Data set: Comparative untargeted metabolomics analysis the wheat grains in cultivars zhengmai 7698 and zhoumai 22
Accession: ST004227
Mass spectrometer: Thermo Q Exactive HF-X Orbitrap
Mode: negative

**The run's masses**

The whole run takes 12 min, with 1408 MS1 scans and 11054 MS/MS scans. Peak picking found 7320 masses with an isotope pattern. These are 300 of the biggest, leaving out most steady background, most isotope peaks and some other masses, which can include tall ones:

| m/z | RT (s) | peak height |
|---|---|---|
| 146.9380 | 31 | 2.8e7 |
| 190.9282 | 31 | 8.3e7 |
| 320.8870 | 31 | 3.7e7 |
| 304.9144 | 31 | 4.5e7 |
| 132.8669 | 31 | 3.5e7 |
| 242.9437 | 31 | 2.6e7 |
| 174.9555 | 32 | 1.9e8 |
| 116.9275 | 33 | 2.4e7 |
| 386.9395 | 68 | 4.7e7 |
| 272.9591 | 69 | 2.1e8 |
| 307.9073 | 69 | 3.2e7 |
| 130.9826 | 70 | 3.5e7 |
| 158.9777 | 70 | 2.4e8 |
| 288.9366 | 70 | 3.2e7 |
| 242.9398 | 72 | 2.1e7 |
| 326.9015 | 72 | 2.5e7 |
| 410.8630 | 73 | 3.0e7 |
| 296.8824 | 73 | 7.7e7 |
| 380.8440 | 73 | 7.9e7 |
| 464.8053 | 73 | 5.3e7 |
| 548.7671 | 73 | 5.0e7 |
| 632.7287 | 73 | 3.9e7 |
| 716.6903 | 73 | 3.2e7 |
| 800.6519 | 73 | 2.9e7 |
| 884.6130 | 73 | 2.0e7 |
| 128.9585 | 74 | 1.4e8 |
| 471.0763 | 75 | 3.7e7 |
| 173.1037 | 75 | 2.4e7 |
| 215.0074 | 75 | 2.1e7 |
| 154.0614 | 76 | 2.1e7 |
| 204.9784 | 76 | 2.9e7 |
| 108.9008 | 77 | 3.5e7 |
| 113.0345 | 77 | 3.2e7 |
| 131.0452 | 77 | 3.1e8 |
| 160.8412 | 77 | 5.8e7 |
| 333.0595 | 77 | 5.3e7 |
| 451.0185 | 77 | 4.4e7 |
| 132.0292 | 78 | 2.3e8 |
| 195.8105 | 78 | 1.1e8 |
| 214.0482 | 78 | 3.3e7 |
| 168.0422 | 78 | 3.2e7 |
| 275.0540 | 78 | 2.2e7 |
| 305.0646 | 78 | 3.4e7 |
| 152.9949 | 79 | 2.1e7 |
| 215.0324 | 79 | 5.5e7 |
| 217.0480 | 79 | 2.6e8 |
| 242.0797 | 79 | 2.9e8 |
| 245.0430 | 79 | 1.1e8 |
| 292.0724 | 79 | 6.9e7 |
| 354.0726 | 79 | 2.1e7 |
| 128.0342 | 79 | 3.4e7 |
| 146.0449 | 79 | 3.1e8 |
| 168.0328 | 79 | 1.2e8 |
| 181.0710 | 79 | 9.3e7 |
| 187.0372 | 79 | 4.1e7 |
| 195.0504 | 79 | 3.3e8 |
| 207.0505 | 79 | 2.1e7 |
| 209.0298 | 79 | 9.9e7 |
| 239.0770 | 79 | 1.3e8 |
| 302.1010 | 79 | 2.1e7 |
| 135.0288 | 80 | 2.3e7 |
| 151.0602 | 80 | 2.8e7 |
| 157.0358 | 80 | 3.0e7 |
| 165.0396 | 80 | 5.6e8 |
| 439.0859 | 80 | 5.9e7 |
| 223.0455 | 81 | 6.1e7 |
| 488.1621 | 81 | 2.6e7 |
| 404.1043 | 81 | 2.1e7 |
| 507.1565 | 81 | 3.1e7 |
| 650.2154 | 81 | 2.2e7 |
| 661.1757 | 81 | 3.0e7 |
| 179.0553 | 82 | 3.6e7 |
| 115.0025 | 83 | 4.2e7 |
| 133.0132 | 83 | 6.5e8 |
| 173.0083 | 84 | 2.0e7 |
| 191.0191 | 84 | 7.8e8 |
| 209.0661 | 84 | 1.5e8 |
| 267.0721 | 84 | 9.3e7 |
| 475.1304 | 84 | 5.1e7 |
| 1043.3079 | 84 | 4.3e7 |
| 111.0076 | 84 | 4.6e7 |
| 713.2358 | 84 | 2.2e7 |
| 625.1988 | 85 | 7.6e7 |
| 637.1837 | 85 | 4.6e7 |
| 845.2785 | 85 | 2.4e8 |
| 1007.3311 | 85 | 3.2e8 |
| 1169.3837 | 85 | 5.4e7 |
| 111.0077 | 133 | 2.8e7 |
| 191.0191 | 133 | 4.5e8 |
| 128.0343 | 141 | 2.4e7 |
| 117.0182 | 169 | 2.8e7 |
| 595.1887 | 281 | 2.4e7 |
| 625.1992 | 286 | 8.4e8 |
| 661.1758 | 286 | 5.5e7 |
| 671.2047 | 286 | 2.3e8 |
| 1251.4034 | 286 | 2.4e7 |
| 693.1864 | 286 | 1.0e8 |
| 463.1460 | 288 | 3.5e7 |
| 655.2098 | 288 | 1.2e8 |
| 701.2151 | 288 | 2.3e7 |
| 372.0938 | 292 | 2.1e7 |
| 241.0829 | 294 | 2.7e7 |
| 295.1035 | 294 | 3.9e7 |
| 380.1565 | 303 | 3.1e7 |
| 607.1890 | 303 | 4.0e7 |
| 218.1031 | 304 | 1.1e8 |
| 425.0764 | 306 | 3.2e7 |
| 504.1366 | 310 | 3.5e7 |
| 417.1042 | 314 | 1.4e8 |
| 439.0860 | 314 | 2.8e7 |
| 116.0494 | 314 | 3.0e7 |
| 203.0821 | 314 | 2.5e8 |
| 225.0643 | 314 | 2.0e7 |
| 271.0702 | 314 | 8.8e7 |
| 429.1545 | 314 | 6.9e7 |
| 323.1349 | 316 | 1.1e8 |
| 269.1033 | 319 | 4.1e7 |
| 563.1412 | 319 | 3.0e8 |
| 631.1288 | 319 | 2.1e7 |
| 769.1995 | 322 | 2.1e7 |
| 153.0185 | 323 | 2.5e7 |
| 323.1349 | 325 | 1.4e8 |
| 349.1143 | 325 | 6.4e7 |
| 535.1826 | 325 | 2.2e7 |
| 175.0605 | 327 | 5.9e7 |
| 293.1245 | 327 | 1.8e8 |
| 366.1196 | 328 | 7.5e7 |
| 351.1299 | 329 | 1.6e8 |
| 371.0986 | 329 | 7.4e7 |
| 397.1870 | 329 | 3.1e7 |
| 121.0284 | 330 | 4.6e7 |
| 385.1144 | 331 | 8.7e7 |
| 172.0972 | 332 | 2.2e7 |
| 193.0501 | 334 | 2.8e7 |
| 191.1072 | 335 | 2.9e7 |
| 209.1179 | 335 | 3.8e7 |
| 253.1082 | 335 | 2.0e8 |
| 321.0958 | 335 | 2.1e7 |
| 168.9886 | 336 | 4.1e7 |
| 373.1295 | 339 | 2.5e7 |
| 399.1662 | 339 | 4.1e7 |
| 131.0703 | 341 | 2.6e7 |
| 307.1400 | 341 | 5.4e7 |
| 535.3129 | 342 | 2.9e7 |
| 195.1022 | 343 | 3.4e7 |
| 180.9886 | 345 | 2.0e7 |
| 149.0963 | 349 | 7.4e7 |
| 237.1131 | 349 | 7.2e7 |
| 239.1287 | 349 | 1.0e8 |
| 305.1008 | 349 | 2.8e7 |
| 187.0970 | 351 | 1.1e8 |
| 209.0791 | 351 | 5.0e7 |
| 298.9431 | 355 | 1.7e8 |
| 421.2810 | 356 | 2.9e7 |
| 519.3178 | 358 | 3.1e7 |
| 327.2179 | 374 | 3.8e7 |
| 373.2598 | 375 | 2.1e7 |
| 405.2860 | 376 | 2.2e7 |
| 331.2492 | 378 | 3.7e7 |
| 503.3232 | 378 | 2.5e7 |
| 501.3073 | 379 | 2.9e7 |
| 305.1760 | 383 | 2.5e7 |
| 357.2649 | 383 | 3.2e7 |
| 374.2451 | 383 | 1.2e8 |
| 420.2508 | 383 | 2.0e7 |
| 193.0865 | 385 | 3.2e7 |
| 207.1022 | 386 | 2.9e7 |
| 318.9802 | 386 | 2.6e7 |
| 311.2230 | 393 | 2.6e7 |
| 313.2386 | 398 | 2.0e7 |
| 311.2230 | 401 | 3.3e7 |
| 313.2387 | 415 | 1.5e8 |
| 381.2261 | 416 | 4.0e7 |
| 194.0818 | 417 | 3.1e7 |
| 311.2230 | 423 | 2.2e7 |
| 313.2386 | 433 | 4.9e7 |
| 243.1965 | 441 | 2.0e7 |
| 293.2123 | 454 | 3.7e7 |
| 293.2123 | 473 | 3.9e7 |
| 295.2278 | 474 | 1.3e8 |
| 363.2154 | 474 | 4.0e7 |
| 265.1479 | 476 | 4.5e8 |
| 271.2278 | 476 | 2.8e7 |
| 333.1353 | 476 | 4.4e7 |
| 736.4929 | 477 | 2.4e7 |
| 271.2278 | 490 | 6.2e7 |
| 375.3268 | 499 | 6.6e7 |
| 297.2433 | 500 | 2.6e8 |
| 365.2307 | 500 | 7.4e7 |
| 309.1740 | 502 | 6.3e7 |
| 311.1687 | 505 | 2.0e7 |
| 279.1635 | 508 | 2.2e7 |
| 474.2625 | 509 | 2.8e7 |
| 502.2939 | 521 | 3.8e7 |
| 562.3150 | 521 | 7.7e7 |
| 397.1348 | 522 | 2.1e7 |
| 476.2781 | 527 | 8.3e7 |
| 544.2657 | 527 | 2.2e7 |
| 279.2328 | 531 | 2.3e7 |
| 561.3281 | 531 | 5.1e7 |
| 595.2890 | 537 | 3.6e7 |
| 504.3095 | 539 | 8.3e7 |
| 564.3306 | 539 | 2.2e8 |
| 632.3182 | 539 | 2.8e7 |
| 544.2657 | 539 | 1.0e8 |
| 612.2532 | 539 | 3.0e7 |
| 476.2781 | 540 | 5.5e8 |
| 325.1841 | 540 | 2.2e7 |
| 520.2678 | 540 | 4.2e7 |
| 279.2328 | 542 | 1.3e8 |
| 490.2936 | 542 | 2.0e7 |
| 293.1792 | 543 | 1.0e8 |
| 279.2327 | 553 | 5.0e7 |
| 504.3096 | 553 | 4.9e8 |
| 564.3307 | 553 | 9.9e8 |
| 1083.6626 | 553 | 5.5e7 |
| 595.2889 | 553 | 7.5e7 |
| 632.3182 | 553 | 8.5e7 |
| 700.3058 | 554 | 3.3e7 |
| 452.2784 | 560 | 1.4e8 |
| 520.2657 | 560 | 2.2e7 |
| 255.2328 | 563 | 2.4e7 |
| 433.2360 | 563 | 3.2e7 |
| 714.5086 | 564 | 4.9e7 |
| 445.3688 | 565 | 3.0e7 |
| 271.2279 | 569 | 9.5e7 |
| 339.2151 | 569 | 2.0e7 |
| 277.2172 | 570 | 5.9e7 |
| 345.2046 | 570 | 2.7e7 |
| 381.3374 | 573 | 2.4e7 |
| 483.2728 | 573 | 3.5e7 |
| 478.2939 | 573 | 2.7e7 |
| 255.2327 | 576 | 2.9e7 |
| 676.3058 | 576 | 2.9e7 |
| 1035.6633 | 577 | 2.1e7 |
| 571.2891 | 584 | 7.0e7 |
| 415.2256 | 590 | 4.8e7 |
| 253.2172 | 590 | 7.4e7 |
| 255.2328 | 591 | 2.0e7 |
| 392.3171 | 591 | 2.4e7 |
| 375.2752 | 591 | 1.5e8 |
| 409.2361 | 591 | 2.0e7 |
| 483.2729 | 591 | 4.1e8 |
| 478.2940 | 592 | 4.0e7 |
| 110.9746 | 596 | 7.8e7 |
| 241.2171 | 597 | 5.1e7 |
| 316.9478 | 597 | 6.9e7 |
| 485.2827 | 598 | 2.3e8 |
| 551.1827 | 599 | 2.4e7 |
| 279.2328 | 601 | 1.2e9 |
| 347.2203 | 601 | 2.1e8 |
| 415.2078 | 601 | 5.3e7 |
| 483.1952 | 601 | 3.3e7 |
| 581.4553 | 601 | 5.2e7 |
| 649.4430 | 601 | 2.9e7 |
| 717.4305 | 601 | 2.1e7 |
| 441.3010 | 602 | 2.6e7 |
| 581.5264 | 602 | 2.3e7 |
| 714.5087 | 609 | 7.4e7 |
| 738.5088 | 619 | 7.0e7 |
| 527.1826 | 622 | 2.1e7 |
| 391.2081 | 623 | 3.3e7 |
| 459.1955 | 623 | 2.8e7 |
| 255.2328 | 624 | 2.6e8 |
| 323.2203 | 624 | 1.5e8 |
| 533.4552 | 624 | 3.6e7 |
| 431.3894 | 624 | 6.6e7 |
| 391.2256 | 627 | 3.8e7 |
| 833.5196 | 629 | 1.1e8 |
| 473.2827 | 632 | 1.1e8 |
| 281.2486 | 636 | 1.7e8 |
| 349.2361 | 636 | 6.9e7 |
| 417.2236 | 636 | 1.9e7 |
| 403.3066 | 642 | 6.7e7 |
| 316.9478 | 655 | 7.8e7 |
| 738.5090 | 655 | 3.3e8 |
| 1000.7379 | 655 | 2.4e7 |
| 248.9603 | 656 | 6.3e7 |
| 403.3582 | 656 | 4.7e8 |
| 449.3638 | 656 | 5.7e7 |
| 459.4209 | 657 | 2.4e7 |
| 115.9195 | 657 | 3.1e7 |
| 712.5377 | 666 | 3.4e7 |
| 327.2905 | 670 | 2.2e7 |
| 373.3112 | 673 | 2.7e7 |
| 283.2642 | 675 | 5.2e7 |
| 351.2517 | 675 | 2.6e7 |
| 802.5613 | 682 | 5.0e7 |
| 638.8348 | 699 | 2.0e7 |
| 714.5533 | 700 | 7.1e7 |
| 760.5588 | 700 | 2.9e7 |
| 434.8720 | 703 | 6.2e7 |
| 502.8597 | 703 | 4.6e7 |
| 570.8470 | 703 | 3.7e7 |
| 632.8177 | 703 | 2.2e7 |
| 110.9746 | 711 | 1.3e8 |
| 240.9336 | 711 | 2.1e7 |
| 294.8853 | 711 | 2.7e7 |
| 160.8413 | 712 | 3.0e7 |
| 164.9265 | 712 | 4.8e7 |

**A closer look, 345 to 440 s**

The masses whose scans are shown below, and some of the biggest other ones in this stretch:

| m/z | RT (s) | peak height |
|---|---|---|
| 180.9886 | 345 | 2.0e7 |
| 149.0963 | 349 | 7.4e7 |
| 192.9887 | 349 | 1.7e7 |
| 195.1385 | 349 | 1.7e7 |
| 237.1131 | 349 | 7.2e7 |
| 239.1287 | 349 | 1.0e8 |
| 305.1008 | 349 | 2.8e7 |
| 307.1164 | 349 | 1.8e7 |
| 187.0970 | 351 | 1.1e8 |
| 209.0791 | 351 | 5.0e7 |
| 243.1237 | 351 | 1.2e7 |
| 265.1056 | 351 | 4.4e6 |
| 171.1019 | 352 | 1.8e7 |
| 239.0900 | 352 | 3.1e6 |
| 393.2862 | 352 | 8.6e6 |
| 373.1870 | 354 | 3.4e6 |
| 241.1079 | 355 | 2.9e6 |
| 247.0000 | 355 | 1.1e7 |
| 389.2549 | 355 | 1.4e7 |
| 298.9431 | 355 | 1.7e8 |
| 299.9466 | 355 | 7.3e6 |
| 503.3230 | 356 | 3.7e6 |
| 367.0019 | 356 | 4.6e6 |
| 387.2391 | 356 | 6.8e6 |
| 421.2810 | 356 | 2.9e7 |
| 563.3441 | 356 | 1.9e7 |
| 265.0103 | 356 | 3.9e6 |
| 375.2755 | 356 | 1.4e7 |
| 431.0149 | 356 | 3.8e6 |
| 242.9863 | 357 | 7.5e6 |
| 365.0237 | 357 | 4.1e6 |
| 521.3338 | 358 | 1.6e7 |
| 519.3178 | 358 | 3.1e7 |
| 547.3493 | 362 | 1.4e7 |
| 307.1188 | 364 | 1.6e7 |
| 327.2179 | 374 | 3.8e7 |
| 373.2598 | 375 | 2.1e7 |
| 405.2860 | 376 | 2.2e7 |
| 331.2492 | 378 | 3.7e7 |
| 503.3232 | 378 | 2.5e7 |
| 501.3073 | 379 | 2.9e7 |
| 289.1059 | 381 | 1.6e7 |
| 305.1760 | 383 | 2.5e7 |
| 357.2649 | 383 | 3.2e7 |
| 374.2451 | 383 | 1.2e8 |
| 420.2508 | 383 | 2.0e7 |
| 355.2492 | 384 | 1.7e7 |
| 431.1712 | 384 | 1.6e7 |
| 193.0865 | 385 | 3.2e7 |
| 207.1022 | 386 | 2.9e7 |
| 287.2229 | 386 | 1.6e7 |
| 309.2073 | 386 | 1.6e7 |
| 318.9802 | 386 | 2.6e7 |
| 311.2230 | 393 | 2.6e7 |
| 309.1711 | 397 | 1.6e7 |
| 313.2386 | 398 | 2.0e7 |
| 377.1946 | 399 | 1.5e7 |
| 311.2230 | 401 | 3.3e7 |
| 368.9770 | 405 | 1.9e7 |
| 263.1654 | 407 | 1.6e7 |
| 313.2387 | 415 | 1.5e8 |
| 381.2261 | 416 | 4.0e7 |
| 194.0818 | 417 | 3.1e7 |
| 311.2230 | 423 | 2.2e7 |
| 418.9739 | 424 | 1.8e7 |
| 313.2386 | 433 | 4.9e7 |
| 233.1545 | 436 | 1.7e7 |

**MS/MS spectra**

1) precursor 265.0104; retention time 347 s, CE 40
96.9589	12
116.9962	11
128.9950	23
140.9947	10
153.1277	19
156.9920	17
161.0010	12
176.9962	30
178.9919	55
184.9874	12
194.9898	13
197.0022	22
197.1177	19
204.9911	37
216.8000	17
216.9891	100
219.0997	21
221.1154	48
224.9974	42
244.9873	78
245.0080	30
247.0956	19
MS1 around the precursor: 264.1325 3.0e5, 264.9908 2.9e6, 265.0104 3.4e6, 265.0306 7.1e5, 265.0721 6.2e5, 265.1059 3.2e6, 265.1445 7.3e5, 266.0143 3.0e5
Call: Best ion formula, uncertain: C8H4F7O2-. Another ion of the same compound would help confirm this. The spectrum may be mixed.

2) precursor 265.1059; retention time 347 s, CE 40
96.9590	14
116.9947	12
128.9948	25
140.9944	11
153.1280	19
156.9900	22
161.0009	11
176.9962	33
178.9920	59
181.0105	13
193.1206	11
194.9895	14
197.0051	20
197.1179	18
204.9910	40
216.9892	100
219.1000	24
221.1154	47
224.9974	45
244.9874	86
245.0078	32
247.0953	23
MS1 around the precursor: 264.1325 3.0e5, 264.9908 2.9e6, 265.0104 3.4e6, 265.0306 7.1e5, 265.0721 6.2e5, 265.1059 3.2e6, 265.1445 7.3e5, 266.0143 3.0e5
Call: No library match. No formula scored well. Neutral losses: CO2 to 221.1154. The spectrum may be mixed.

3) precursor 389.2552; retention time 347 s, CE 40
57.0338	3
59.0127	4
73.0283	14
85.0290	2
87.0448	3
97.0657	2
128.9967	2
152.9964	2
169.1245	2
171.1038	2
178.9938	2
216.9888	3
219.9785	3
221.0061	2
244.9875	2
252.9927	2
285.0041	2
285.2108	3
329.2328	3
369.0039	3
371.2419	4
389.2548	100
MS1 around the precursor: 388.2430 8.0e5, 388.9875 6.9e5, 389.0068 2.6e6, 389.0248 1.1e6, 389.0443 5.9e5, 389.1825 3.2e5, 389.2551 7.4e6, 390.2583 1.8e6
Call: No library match. No formula scored well. Neutral losses: H2O to 371.2419.

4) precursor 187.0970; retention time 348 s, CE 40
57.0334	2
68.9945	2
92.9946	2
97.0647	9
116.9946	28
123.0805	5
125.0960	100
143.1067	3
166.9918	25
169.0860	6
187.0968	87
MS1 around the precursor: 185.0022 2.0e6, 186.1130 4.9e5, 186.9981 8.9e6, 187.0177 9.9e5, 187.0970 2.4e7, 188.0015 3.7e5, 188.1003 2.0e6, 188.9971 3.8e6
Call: Likely Azelaic acid, O=C(O)CCCCCCCC(=O)O (C9H16O4, [M-H]-).
Structure candidates for C9H16O4 [M-H]-, most likely first:
  Azelaic acid, O=C(O)CCCCCCCC(=O)O: 87%
  other: 13%
Annotated peaks:
  187.0968 C9H15O4- (precursor)
  169.0860 C9H13O3-
  125.0960 C8H13O-
  123.0805 C8H11O-
  97.0647 C6H9O-

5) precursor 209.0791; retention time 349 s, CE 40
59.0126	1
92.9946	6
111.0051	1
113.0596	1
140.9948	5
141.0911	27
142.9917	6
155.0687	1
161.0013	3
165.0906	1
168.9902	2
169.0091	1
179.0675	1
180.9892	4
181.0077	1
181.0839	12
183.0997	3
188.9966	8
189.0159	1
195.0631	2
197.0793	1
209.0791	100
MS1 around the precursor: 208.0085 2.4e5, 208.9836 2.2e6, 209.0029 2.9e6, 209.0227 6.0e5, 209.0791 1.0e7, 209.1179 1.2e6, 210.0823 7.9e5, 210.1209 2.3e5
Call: Elutes with scan 4, and the two masses fit one molecule, C9H16O4, as [M-H]- there and [M+Na-2H]- here. Likely Azelaic acid, O=C(O)CCCCCCCC(=O)O (C9H16O4, [M+Na-2H]-). Another ion of the same compound would help confirm this.
Annotated peaks:
  209.0791 C9H14NaO4- (precursor)
  195.0631 C8H12NaO4-
  181.0839 C8H14NaO3-
  141.0911 C8H13O2- (piece *CCCCCCCC(=O)O)
  111.0051 C3H4NaO3-
  92.9946 C3H2NaO2-
  59.0126 C2H3O2- acetate or sugar cross-ring ion

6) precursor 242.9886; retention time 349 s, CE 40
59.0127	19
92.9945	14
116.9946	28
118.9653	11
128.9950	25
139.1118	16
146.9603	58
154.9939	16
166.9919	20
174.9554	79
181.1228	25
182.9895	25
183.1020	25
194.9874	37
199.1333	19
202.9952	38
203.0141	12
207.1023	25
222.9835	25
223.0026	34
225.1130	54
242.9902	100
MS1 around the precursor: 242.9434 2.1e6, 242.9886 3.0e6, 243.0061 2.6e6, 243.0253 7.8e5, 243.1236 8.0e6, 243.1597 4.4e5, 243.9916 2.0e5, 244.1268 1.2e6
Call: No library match. No formula scored well. The spectrum may be mixed.

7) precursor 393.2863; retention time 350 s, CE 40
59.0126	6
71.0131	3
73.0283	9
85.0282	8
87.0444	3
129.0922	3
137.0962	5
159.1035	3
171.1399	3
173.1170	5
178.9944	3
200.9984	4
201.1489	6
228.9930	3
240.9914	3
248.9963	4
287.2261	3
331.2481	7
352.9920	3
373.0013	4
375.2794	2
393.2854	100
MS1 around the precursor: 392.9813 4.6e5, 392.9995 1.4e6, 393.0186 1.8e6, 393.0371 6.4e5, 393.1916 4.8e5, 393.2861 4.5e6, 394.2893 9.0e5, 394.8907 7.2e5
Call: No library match. No formula scored well. The spectrum may be mixed.

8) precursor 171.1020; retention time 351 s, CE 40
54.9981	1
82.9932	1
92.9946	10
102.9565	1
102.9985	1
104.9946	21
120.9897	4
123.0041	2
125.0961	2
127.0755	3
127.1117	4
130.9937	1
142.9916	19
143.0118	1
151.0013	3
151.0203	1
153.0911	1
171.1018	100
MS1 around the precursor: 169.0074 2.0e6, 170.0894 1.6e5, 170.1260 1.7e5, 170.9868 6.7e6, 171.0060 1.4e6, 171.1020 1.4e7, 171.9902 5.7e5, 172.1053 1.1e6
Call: Best ion formula, uncertain: C9H15O3-. Possibly formed in the source.

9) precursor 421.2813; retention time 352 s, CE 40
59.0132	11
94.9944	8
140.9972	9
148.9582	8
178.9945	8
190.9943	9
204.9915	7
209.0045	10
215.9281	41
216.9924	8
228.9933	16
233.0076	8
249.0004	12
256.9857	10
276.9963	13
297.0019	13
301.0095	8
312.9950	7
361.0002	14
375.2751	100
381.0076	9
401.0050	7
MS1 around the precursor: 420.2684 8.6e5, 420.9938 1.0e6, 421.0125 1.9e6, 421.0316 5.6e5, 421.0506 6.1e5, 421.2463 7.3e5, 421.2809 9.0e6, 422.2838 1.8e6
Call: Best ion formula, uncertain: C21H41O8-. Another ion of the same compound would help confirm this.

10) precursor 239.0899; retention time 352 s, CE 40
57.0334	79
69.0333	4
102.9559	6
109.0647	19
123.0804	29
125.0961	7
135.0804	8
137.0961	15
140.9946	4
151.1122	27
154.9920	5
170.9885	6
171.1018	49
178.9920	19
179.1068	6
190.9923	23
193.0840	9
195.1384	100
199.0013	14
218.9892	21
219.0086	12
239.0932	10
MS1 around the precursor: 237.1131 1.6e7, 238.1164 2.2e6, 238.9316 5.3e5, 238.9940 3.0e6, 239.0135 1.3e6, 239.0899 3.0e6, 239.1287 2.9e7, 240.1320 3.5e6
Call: Best ion formula, uncertain: C10H16NaO5-. Another ion of the same compound would help confirm this. The spectrum may be mixed.
Annotated peaks:
  193.0840 C9H14NaO3-
  171.1018 C9H15O3-
  137.0961 C9H13O-
  135.0804 C9H11O-
  125.0961 C8H13O-
  123.0804 C8H11O-
  109.0647 C7H9O-
  69.0333 C4H5O-
  57.0334 C3H5O-

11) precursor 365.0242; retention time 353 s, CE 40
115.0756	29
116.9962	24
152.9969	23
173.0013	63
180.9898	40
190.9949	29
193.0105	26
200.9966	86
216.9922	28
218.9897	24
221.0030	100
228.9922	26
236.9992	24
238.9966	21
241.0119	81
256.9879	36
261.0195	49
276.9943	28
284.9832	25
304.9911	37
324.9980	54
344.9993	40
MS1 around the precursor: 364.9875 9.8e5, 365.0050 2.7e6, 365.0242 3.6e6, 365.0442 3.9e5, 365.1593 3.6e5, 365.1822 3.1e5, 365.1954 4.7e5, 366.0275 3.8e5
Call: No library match. No formula scored well. The spectrum may be mixed.

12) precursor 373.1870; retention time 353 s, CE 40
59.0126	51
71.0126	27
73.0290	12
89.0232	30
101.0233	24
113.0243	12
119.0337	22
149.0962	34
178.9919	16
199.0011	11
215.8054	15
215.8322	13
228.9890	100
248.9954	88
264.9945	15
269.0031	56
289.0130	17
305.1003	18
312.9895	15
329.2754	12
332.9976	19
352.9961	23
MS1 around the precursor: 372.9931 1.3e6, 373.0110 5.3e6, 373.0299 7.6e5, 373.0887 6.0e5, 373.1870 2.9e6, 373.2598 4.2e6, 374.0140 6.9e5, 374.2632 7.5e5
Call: Best ion formula, uncertain: C18H29O8-. The spectrum may be mixed.

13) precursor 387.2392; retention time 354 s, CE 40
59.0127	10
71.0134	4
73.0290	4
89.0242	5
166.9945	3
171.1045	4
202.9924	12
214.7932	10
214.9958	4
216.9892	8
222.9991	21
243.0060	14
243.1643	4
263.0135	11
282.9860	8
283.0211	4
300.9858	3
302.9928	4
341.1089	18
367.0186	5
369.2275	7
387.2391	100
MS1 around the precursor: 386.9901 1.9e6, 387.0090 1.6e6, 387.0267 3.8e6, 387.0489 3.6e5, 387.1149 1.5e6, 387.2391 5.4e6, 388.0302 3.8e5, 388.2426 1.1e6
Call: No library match. No formula scored well. The spectrum may be mixed.

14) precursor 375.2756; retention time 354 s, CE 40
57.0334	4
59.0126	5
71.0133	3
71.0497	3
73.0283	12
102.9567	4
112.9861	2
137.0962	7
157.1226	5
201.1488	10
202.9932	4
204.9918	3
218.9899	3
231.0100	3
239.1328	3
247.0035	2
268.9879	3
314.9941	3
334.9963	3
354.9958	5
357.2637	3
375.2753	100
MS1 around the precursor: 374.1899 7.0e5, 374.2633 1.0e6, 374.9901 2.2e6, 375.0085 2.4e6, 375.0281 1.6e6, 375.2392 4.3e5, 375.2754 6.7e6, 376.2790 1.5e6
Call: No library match. No formula scored well. The spectrum may be mixed.

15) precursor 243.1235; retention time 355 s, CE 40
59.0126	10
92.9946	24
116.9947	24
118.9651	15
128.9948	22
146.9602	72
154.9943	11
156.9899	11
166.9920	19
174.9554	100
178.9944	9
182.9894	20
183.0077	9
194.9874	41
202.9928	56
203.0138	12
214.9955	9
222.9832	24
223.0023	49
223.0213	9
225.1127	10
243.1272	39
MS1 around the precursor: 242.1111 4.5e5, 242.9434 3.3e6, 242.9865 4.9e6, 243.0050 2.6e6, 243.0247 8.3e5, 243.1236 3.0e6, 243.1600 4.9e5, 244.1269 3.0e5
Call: Best ion formula, uncertain: C12H19O5-. The spectrum may be mixed.

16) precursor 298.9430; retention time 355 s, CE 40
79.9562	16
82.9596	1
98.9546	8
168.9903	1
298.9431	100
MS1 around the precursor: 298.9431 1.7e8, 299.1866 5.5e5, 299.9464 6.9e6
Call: Likely inorganic or metal-containing ion.

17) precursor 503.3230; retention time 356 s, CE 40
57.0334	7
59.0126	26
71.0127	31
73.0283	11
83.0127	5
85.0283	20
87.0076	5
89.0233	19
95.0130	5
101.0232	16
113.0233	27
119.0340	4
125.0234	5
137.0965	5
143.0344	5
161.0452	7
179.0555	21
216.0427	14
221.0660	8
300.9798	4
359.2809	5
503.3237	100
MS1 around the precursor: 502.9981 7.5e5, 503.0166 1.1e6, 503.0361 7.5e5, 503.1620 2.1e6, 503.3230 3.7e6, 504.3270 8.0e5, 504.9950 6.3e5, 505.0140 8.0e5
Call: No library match. No formula scored well. The spectrum may be mixed.

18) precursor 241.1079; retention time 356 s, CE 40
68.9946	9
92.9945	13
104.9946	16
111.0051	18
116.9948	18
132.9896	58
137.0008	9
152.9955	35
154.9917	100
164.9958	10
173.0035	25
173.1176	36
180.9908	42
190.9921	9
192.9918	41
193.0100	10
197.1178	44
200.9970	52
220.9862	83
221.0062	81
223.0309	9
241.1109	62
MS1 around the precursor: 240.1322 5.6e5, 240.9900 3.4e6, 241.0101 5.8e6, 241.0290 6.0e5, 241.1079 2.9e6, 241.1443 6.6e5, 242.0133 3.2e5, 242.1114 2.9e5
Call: Best ion formula, uncertain: C12H17O5-. Another ion of the same compound would help confirm this. Much of the strong signal is not assigned to this ion. The spectrum may be mixed.

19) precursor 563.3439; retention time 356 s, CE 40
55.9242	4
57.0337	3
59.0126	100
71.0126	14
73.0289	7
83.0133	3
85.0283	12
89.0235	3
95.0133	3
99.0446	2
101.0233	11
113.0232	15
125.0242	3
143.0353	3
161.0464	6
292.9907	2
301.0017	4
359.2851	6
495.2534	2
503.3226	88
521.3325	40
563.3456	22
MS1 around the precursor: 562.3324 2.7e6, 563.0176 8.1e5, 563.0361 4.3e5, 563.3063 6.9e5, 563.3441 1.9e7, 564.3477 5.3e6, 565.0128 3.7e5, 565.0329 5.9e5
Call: Best ion formula, uncertain: C28H51O11-. Another ion of the same compound would help confirm this.
Annotated peaks:
  563.3456 C28H51O11- (precursor)
  113.0232 C5H5O3-
  101.0233 C4H5O3-
  85.0283 C4H5O2-
  73.0289 C3H5O2-
  71.0126 C3H3O2-
  59.0126 C2H3O2-

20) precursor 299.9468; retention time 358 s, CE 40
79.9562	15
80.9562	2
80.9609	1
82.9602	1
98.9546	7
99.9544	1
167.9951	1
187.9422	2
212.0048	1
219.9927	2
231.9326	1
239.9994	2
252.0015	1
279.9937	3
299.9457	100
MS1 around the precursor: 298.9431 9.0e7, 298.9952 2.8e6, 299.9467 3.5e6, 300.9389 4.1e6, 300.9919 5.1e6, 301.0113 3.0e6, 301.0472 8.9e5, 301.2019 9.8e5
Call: Likely inorganic or metal-containing ion.

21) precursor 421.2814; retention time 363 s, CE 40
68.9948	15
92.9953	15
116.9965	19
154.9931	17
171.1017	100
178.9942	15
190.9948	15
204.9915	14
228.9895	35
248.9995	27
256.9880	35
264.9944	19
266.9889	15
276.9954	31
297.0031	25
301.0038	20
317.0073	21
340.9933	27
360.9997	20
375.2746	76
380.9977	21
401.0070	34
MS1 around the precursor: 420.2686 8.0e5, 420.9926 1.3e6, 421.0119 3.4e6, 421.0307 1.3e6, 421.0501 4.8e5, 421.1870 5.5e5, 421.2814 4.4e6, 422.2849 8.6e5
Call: Best ion formula, uncertain: C21H41O8-. Another ion of the same compound would help confirm this. Much of the strong signal is not assigned to this ion. The spectrum may be mixed.

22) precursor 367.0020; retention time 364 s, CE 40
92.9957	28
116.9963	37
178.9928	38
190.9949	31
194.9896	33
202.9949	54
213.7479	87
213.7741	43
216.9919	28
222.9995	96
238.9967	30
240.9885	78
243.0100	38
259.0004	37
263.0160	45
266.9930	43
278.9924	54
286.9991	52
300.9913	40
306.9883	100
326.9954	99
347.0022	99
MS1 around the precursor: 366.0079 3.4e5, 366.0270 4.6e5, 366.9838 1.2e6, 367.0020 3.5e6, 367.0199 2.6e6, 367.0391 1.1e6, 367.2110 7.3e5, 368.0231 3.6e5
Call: Likely metal adduct ion. The spectrum may be mixed.

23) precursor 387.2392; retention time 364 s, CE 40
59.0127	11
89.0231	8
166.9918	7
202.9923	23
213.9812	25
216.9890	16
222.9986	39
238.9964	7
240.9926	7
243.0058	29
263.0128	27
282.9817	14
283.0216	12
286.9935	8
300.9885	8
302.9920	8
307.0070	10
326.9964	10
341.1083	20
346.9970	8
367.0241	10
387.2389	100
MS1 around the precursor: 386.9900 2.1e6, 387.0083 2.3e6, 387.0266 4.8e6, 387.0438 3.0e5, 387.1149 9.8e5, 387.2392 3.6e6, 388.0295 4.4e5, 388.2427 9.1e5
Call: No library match. No formula scored well. The spectrum may be mixed.

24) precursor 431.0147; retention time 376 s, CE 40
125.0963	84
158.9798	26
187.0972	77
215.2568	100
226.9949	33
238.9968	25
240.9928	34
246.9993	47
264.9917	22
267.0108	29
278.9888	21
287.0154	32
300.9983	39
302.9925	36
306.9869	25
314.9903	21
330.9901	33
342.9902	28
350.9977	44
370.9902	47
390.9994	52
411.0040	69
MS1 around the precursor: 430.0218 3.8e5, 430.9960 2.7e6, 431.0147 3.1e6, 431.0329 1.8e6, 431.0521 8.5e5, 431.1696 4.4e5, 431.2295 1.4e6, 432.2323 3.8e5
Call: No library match. No formula scored well. Neutral losses: C2H4O2 to 370.9902. The spectrum may be mixed.

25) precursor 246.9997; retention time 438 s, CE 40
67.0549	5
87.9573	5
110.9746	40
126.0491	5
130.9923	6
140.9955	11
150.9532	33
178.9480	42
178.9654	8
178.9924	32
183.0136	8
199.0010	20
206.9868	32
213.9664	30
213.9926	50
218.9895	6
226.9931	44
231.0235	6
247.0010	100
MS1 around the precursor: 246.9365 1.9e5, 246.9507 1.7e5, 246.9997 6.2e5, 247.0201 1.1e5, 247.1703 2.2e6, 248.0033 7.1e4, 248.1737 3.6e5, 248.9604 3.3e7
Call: Best ion formula, uncertain: C8H2F7O-. The spectrum may be mixed.

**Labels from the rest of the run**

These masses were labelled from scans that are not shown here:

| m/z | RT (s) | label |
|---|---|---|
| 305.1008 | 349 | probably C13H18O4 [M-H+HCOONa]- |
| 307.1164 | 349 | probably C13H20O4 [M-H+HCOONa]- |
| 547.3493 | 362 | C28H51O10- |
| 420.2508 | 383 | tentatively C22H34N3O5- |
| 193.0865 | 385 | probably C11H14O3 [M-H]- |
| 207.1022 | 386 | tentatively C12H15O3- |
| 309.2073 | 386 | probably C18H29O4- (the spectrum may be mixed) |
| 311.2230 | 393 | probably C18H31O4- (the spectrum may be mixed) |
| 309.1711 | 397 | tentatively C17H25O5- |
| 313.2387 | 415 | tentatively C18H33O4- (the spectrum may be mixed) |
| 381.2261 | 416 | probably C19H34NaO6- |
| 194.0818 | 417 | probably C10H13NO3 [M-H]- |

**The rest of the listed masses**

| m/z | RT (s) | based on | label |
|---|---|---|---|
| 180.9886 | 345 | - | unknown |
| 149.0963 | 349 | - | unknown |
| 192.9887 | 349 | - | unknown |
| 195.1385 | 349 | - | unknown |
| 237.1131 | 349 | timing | probably [M-H]- of the molecule that gives 305.1008 (C13H18O4) |
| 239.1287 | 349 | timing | probably [M-H]- of the molecule that gives 307.1164 (C13H20O4) |
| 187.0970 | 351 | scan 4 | likely Azelaic acid, C9H16O4 [M-H]- |
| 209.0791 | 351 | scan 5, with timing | probably [M+Na-2H]- of the molecule that gives 187.0970 (likely Azelaic acid) |
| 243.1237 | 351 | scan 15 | tentatively C12H19O5- (the spectrum may be mixed) |
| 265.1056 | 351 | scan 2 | unknown |
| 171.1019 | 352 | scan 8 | tentatively C9H15O3- |
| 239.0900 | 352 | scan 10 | tentatively C10H16NaO5- (the spectrum may be mixed) |
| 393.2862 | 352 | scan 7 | unknown |
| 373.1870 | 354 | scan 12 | tentatively C18H29O8- (the spectrum may be mixed) |
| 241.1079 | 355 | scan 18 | tentatively C12H17O5- (the spectrum may be mixed) |
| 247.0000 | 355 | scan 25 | tentatively C8H2F7O- (the spectrum may be mixed) |
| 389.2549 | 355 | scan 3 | unknown |
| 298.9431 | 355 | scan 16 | probably an inorganic or metal-containing ion |
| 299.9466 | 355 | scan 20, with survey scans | probably an isotope peak of 298.9431 |
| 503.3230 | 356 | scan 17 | unknown |
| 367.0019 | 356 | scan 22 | probably a metal adduct ion |
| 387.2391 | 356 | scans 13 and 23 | unknown |
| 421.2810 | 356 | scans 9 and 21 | tentatively C21H41O8- |
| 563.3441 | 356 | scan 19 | tentatively C28H51O11- |
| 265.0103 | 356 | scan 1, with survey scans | probably an isotope peak of 263.0122, and not the ion that its scan alone suggests |
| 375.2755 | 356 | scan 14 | unknown |
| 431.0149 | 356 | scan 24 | unknown |
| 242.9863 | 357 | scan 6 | unknown |
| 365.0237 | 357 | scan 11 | unknown |
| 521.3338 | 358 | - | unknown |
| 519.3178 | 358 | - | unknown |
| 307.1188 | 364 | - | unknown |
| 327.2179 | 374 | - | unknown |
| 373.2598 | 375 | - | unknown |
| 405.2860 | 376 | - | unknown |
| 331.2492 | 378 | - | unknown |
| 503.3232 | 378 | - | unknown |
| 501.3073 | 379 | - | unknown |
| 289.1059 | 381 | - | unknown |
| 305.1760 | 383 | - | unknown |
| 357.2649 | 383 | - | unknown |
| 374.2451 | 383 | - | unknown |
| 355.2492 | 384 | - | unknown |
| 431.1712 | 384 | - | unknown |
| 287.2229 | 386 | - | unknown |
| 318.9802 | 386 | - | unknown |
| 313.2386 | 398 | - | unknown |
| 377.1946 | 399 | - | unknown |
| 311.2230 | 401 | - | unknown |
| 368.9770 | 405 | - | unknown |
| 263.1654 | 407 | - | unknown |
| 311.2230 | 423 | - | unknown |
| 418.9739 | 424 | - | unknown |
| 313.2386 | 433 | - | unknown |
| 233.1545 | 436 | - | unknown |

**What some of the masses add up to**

- At 349 s, 2 masses probably come from one molecule, C13H18O4: 305.1008 [M-H+HCOONa]- and 237.1131 [M-H]-.
- At 349 s, 2 masses probably come from one molecule, C13H20O4: 307.1164 [M-H+HCOONa]- and 239.1287 [M-H]-.
- At 351 s, 2 masses probably come from one molecule, likely Azelaic acid (C9H16O4): 187.0970 [M-H]- and 209.0791 [M+Na-2H]-.